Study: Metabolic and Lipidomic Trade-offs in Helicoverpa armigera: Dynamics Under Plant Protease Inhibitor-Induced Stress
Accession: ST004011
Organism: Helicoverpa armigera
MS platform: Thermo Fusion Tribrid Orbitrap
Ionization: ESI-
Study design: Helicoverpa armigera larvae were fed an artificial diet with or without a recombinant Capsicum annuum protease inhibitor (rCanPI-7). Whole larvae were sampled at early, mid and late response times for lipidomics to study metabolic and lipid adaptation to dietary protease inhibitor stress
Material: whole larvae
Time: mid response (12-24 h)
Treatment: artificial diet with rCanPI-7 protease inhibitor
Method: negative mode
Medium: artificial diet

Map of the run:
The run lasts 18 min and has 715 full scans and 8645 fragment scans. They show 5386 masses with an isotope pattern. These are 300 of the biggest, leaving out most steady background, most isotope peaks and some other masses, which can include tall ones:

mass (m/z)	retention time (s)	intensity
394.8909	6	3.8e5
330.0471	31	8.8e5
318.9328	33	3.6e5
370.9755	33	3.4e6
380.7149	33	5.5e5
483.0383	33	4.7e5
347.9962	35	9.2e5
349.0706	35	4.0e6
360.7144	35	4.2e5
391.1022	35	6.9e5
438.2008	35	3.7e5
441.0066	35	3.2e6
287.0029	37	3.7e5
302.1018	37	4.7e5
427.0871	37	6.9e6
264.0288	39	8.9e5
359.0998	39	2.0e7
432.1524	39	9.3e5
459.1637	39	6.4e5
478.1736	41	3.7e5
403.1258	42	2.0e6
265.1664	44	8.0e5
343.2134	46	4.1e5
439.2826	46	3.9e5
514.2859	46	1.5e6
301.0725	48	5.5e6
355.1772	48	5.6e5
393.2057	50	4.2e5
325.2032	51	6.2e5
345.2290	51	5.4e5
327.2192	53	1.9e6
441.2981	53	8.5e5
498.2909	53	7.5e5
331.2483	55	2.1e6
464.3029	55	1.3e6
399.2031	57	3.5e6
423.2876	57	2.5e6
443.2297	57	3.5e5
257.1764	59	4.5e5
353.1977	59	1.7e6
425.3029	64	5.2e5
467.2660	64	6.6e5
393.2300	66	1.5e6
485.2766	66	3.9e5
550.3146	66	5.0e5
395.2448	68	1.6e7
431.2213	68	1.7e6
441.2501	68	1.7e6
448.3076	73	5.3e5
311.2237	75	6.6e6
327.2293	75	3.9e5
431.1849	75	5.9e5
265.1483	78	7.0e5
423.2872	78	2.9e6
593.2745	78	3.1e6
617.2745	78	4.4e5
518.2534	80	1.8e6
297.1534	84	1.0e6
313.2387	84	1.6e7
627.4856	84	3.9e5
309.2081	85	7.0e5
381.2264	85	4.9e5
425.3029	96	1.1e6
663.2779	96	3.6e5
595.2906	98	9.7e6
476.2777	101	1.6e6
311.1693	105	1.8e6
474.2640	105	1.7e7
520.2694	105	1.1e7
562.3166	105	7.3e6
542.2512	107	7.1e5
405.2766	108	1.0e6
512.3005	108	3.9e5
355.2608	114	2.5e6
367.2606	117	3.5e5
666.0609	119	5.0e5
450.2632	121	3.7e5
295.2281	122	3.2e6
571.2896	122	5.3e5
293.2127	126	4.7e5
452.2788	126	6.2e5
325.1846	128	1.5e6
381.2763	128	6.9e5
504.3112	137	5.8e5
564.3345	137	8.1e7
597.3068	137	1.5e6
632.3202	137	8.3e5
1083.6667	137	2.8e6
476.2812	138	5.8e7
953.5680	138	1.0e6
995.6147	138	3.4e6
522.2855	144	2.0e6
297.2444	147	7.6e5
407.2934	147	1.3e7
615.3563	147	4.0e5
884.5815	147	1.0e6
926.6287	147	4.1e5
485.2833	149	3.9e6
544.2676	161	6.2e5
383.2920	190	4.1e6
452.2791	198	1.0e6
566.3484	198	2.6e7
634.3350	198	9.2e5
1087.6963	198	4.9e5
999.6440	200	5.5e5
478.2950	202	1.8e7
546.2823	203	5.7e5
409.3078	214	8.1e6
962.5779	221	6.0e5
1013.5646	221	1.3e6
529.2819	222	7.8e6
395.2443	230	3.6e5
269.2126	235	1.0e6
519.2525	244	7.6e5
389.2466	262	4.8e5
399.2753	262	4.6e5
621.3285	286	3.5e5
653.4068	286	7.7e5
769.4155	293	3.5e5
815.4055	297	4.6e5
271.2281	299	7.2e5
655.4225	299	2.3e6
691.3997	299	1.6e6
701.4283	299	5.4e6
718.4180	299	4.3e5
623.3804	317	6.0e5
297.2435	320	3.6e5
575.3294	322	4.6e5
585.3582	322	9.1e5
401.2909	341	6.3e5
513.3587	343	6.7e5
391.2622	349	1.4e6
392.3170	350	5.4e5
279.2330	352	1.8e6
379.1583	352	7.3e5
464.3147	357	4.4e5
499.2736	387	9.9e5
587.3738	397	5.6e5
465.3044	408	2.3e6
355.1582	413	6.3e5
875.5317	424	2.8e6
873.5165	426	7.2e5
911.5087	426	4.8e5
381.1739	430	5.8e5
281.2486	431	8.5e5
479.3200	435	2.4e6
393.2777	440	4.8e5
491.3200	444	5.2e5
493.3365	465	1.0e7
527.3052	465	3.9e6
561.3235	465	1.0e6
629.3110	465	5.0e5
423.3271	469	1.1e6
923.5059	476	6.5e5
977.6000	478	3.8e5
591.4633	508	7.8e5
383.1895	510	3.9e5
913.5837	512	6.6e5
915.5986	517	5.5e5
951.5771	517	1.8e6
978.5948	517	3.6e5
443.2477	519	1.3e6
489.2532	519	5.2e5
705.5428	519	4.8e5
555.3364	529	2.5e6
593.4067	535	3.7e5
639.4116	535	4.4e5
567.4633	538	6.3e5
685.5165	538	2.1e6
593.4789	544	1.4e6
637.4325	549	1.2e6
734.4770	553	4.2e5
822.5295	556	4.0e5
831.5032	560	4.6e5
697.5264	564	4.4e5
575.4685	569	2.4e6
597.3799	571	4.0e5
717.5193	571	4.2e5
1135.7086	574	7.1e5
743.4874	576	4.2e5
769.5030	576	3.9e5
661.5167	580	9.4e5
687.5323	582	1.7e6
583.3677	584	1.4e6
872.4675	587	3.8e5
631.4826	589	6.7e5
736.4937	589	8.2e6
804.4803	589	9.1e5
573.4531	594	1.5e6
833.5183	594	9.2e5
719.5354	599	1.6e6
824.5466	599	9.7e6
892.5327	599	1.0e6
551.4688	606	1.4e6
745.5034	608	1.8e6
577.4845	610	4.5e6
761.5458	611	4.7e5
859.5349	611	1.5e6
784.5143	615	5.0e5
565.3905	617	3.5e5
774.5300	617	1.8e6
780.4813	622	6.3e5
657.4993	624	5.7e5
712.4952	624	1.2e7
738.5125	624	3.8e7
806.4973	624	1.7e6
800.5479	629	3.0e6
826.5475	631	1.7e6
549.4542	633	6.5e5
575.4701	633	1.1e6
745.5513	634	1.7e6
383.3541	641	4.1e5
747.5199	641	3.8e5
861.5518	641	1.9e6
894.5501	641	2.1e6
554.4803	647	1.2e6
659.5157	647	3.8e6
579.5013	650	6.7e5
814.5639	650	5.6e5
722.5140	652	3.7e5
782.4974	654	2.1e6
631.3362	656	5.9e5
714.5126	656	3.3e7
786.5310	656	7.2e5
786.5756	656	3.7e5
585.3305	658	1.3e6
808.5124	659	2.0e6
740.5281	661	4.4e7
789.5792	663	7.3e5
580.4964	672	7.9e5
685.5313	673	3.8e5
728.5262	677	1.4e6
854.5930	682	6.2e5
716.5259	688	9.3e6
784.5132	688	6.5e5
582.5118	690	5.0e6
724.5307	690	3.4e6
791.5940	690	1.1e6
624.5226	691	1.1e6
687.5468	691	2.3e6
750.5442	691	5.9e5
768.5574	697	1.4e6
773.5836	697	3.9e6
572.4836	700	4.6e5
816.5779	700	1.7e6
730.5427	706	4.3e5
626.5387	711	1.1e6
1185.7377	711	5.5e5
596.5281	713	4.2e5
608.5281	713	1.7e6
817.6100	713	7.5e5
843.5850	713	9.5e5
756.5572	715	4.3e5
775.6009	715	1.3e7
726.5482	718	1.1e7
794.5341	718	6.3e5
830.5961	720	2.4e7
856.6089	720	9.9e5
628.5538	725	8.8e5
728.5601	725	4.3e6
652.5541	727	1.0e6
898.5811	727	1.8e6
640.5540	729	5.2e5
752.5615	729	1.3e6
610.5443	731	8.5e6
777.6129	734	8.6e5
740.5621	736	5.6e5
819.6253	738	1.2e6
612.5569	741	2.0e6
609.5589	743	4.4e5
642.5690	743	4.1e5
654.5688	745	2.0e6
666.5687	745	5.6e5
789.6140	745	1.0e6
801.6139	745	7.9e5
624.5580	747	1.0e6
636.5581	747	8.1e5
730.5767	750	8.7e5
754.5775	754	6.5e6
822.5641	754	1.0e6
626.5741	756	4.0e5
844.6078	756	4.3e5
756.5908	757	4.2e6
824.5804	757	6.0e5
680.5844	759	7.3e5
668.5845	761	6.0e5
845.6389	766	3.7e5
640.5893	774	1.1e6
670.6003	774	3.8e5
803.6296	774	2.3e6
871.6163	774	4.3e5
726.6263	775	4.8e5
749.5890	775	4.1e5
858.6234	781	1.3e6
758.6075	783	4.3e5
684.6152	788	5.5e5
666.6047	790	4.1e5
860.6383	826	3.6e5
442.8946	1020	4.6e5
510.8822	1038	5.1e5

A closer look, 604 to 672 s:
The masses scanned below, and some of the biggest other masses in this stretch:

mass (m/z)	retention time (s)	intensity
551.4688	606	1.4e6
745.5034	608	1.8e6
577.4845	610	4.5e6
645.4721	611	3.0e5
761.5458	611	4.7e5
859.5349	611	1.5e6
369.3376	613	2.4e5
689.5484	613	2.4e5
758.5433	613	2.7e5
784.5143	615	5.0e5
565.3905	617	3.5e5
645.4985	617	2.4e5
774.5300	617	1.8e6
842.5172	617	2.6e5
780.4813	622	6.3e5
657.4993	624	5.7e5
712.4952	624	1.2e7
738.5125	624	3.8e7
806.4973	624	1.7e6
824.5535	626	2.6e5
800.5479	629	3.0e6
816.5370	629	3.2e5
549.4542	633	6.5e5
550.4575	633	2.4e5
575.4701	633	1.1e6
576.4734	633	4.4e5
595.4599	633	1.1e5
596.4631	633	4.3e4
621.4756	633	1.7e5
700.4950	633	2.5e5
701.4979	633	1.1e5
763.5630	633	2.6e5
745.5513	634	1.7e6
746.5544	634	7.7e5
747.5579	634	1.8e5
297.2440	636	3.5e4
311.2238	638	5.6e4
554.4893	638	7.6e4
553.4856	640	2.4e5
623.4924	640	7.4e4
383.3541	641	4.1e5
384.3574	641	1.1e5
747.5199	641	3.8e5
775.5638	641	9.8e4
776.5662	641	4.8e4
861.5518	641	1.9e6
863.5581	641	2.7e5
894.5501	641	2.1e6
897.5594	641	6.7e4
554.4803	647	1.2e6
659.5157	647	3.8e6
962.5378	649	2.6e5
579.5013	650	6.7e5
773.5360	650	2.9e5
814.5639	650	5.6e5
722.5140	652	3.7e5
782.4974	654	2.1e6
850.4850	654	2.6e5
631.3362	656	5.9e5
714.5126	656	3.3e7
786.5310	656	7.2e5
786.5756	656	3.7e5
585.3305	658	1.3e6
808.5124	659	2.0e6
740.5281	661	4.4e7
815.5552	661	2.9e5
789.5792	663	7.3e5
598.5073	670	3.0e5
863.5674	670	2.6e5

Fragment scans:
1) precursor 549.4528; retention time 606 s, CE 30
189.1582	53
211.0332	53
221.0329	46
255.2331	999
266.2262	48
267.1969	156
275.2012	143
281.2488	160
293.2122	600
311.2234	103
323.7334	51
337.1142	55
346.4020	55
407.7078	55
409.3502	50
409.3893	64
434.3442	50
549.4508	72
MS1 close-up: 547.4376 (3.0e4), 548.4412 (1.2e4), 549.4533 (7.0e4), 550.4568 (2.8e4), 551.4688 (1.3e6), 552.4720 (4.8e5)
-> The ion is C34H61O5-.
Assigned peaks: 549.4508: precursor; 311.2234: C18H31O4-; 293.2122: C18H29O3-; 281.2488: C18H33O2-; 275.2012: C18H27O2-; 267.1969: C16H27O3-; 255.2331: C16H31O2-

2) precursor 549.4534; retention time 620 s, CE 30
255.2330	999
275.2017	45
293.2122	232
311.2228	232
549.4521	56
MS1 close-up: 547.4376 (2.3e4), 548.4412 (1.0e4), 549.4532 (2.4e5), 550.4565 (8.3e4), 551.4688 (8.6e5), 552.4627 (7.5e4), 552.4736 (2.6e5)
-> The ion is C34H61O5-. Likely class: Fatty Acyls.
Assigned peaks: 549.4521: precursor; 311.2228: C18H31O4-; 293.2122: C18H29O3-; 275.2017: C18H27O2-; 255.2330: C16H31O2-

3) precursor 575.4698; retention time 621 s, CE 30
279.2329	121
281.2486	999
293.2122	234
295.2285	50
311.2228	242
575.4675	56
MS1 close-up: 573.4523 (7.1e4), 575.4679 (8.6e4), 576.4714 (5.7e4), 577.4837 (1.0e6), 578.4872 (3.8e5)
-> Ion formula probably C36H63O5-. Likely class: Fatty Acyls.
Assigned peaks: 575.4675: precursor; 311.2228: C18H31O4-; 295.2285: C18H31O3-; 293.2122: C18H29O3-; 281.2486: C18H33O2-; 279.2329: C18H31O2-

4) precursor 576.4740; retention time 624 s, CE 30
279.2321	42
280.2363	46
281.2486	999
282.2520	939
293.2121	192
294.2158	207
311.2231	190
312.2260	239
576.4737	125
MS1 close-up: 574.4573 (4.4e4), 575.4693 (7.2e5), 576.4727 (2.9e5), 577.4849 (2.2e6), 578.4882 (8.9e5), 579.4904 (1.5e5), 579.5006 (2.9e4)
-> Ion formula probably C36H63O5-. What was isolated is the M+1 isotope of that ion.

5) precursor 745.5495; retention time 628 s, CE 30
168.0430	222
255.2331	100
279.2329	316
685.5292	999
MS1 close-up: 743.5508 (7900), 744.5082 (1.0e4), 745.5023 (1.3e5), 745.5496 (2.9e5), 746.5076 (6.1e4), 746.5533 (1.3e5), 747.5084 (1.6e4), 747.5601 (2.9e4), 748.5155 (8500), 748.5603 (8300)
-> Lipid: SM 34:2;O2 (C39H77N2O6P, [M+HCOO]-).
Assigned peaks: 685.5292: C38H74N2O6P-; 279.2329: C18H31O2-; 255.2331: C16H31O2-; 168.0430: C4H11NO4P-

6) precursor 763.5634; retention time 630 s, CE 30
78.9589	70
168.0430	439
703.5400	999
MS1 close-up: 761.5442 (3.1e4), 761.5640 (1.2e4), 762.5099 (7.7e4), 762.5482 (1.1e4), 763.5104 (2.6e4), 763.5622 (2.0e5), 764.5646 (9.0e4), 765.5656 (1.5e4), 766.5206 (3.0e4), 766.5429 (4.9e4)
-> Likely formula C39H79N2O7P ([M+HCOO]-, ion C40H80N2O9P-).
Assigned peaks: 703.5400: C38H76N2O7P-; 168.0430: C4H11NO4P-; 78.9589: O3P-

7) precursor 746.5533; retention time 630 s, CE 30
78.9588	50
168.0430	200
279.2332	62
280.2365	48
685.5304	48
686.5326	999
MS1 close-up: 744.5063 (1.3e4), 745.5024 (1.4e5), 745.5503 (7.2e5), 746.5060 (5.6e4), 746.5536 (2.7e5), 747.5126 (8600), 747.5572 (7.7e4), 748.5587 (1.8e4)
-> The ion is C40H78N2O8P-. What was isolated is the M+1 isotope of that ion.

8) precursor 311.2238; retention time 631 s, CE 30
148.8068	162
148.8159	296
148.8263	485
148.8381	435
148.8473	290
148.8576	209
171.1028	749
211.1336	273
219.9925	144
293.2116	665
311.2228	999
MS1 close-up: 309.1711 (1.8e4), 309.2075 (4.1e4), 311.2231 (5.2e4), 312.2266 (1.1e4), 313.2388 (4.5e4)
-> The ion is C18H31O4-. Possibly formed in the source.

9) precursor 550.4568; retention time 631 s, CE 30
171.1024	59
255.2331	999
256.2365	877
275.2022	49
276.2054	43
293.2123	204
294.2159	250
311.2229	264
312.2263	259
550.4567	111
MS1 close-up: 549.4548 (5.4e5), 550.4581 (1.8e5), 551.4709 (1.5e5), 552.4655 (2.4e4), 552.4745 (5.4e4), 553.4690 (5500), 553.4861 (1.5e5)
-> Likely formula C34H62O5 ([M-H]-, ion C34H61O5-). What was isolated is the M+1 isotope of that ion.

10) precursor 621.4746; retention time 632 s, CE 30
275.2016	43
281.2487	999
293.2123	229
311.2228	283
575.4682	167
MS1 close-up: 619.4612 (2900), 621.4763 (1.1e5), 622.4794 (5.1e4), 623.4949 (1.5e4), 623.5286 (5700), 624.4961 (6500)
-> Ion formula probably C37H65O7-.
Assigned peaks: 575.4682: C36H63O5-; 311.2228: C18H31O4-; 293.2123: C18H29O3-; 281.2487: C18H33O2-; 275.2016: C18H27O2-

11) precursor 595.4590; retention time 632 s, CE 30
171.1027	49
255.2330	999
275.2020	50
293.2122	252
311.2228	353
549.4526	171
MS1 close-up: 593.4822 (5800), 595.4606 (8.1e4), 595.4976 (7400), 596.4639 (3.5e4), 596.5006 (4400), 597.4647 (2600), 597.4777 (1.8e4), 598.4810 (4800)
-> Ion formula probably C35H63O7-.
Assigned peaks: 549.4526: C34H61O5-; 311.2228: C18H31O4-; 293.2122: C18H29O3-; 275.2020: C18H27O2-; 255.2330: C16H31O2-; 171.1027: C9H15O3-

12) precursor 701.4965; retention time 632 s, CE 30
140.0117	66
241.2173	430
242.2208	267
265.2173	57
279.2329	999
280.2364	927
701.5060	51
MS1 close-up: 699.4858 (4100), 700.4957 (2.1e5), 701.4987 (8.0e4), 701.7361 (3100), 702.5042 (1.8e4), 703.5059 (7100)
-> Ion formula probably C38H71NO8P-.

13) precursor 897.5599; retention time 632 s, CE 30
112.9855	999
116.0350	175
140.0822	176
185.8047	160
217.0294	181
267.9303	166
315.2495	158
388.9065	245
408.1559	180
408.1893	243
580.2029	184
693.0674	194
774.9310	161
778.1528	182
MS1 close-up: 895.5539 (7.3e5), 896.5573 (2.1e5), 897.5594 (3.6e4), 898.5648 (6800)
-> No formula scored well. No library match.

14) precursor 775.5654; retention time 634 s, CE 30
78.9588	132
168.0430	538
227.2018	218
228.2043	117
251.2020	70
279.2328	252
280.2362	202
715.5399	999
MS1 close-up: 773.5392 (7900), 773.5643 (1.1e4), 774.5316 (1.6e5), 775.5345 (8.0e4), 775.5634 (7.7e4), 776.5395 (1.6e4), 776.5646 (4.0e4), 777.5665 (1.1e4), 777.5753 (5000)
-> Likely the lipid SM 35:2;O3 (C40H79N2O7P, [M+HCOO]-). The spectrum may be mixed.
Assigned peaks: 715.5399: C39H76N2O7P-; 279.2328: C18H31O2-; 251.2020: C16H27O2-; 227.2018: C14H27O2-; 168.0430: C4H11NO4P-; 78.9588: O3P-

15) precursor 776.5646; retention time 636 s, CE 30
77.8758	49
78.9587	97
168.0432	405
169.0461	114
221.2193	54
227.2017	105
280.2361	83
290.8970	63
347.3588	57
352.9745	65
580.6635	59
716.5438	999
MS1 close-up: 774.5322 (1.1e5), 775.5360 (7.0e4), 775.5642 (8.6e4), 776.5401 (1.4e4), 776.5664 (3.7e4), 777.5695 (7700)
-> Likely the lipid SM 35:2;O3 (C40H79N2O7P, [M+HCOO]-). What was isolated is the M+1 isotope of that ion.

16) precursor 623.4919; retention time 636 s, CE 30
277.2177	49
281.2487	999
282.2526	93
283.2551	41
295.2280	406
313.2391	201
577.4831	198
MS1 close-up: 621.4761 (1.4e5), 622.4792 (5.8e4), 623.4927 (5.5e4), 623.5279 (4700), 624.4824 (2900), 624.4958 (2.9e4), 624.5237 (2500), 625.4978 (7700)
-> Ion formula probably C37H67O7-.
Assigned peaks: 577.4831: C36H65O5-; 313.2391: C18H33O4-; 295.2280: C18H31O3-; 281.2487: C18H33O2-; 277.2177: C18H29O2-

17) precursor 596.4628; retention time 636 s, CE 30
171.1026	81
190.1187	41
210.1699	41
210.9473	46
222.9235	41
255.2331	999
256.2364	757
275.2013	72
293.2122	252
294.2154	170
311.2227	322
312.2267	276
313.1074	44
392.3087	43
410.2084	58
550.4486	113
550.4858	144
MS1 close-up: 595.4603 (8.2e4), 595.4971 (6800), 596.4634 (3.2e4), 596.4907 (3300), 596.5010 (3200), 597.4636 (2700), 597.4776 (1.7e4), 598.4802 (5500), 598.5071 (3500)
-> Ion formula probably C35H63O7-. What was isolated is the M+1 isotope of that ion.

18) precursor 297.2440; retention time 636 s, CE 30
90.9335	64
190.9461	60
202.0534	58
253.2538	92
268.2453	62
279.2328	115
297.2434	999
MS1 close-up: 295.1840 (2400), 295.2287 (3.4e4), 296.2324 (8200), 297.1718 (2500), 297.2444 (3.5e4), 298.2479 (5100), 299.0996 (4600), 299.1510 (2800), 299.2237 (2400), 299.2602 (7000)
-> The ion is C18H33O3-.

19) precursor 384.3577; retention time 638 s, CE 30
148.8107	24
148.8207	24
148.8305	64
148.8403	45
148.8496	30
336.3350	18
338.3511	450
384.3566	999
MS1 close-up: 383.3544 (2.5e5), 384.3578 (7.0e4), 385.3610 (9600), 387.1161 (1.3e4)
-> The ion is C24H47O3-. What was isolated is the M+1 isotope of that ion.

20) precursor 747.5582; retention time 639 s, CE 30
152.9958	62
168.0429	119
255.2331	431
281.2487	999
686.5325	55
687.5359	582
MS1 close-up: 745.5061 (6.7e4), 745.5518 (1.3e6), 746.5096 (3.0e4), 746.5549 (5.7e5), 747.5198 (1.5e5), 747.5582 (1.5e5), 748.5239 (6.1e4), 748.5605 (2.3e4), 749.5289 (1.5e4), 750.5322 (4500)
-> Likely the lipid SM 34:2;O2 (C39H77N2O6P, [M+HCOO]-). What was isolated is the M+2 isotope of that ion. The spectrum may be mixed.

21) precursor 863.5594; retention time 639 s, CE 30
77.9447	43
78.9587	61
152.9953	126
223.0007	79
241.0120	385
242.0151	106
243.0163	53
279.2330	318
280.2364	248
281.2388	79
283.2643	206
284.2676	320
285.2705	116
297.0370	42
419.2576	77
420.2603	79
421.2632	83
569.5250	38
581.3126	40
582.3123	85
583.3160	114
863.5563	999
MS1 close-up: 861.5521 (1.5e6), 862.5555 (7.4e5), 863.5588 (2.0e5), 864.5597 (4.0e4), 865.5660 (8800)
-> Likely the lipid PI 36:2 (C45H83O13P, [M-H]-). What was isolated is the M+2 isotope of that ion.

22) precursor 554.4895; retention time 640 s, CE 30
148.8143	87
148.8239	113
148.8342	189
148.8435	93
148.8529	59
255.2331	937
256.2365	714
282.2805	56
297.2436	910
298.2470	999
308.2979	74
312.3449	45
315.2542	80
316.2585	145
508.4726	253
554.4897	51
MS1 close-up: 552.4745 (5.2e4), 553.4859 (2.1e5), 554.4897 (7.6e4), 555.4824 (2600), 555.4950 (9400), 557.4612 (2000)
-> The ion is C34H65O5-. What was isolated is the M+1 isotope of that ion.

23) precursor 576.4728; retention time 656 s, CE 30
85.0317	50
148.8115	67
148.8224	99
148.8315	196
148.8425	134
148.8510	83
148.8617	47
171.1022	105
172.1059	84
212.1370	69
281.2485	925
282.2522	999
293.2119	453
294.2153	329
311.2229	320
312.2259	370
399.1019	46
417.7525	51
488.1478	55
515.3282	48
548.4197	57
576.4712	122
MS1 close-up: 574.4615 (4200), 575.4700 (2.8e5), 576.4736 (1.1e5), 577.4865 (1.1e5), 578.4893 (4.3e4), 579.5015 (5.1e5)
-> Ion formula probably C36H63O5-. What was isolated is the M+1 isotope of that ion.

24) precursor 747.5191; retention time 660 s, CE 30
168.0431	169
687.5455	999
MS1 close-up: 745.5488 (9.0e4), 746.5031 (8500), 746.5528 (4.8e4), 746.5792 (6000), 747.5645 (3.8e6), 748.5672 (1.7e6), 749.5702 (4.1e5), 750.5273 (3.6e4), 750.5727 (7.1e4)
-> The ion is C40H76O10P-. A better scan would help confirm this. The spectrum may be mixed.

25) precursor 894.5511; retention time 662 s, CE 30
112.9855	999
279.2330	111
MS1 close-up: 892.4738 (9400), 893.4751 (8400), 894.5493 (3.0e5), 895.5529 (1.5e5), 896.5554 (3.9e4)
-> Ion formula probably C48H81NO12P-. A better scan would help confirm this. Some main peaks are unassigned, so the spectrum may be mixed.

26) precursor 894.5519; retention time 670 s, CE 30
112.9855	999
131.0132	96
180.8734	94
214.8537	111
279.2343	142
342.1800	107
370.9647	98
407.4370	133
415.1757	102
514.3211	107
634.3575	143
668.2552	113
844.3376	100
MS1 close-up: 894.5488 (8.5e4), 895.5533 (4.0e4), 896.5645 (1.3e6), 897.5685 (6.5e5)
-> Ion formula probably C48H81NO12P-. A better scan would help confirm this. Some main peaks are unassigned, so the spectrum may be mixed.

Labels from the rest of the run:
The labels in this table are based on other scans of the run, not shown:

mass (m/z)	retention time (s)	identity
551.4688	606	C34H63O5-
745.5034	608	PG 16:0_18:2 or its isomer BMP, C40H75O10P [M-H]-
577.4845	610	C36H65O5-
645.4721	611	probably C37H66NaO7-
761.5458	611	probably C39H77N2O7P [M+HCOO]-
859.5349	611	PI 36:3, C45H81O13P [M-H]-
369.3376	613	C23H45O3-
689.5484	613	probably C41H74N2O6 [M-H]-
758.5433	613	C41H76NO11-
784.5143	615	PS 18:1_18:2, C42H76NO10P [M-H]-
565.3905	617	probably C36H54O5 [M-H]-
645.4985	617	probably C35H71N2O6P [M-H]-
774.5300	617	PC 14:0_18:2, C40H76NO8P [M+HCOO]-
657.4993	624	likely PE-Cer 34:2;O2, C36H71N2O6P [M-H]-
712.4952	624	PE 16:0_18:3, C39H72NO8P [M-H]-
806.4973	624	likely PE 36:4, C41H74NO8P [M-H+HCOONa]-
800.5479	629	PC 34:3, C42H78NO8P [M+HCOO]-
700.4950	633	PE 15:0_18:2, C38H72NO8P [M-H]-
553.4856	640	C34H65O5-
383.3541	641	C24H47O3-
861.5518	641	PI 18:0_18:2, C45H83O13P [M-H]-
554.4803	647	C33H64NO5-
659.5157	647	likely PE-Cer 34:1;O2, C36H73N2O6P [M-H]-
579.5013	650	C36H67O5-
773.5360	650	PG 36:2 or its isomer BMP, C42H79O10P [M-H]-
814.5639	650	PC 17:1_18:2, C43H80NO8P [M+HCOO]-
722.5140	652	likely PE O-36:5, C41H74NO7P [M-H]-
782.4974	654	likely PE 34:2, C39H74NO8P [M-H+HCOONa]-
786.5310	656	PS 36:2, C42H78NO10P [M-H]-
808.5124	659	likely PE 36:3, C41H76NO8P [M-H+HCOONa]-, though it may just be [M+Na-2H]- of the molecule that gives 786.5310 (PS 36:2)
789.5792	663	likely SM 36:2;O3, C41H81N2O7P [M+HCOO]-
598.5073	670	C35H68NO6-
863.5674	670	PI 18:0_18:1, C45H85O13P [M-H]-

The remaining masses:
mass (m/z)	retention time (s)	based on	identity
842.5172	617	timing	probably [M+HCOO+HCOONa]- of the molecule that gives 774.5300 (PC 14:0_18:2)
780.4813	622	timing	probably [M-H+HCOONa]- of the molecule that gives 712.4952 (PE 16:0_18:3)
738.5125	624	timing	probably [M-H]- of the molecule that gives 806.4973 (likely PE 36:4)
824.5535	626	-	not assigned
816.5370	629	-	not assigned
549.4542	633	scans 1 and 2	C34H61O5-
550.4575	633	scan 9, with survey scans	probably an isotope peak of 549.4542
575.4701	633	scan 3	tentatively C36H63O5-
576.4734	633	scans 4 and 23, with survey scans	probably an isotope peak of 575.4701
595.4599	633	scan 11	tentatively C35H63O7-
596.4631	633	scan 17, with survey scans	probably an isotope peak of 595.4599
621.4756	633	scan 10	tentatively C37H65O7-
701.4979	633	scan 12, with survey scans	probably an isotope peak of 700.4950
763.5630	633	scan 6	probably C39H79N2O7P [M+HCOO]-
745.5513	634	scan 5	SM 34:2;O2, C39H77N2O6P [M+HCOO]-
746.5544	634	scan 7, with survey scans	probably an isotope peak of 745.5513
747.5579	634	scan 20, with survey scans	probably an isotope peak of 745.5513
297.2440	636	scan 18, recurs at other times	probably C18H33O3- (perhaps background, or a peak's tail)
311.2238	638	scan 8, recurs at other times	probably C18H31O4- (perhaps background, or a peak's tail)
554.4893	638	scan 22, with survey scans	probably an isotope peak of 553.4856
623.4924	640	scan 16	tentatively C37H67O7-
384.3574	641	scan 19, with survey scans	probably an isotope peak of 383.3541
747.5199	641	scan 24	probably C40H76O10P- (the spectrum may be mixed)
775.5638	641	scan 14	likely SM 35:2;O3, C40H79N2O7P [M+HCOO]- (the spectrum may be mixed)
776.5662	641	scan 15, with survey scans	probably an isotope peak of 775.5638
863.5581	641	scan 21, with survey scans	probably an isotope peak of 861.5518
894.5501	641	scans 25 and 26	tentatively C48H81NO12P- (the spectrum may be mixed)
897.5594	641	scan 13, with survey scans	probably an isotope peak of 894.5501
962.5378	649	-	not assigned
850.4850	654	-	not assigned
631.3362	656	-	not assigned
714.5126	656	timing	probably [M-H]- of the molecule that gives 782.4974 (likely PE 34:2)
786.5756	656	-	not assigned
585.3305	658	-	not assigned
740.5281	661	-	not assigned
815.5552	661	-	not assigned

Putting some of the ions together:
- At 617 s, 2 masses probably come from one molecule, PC 14:0_18:2 (C40H76NO8P): 774.5300 [M+HCOO]- and 842.5172 [M+HCOO+HCOONa]-.
- At 624 s, 2 masses probably come from one molecule, PE 16:0_18:3 (C39H72NO8P): 712.4952 [M-H]- and 780.4813 [M-H+HCOONa]-.
- At 624 s, 2 masses probably come from one molecule, likely PE 36:4 (C41H74NO8P): 806.4973 [M-H+HCOONa]- and 738.5125 [M-H]-.
- At 654 s, 2 masses probably come from one molecule, likely PE 34:2 (C39H74NO8P): 782.4974 [M-H+HCOONa]- and 714.5126 [M-H]-.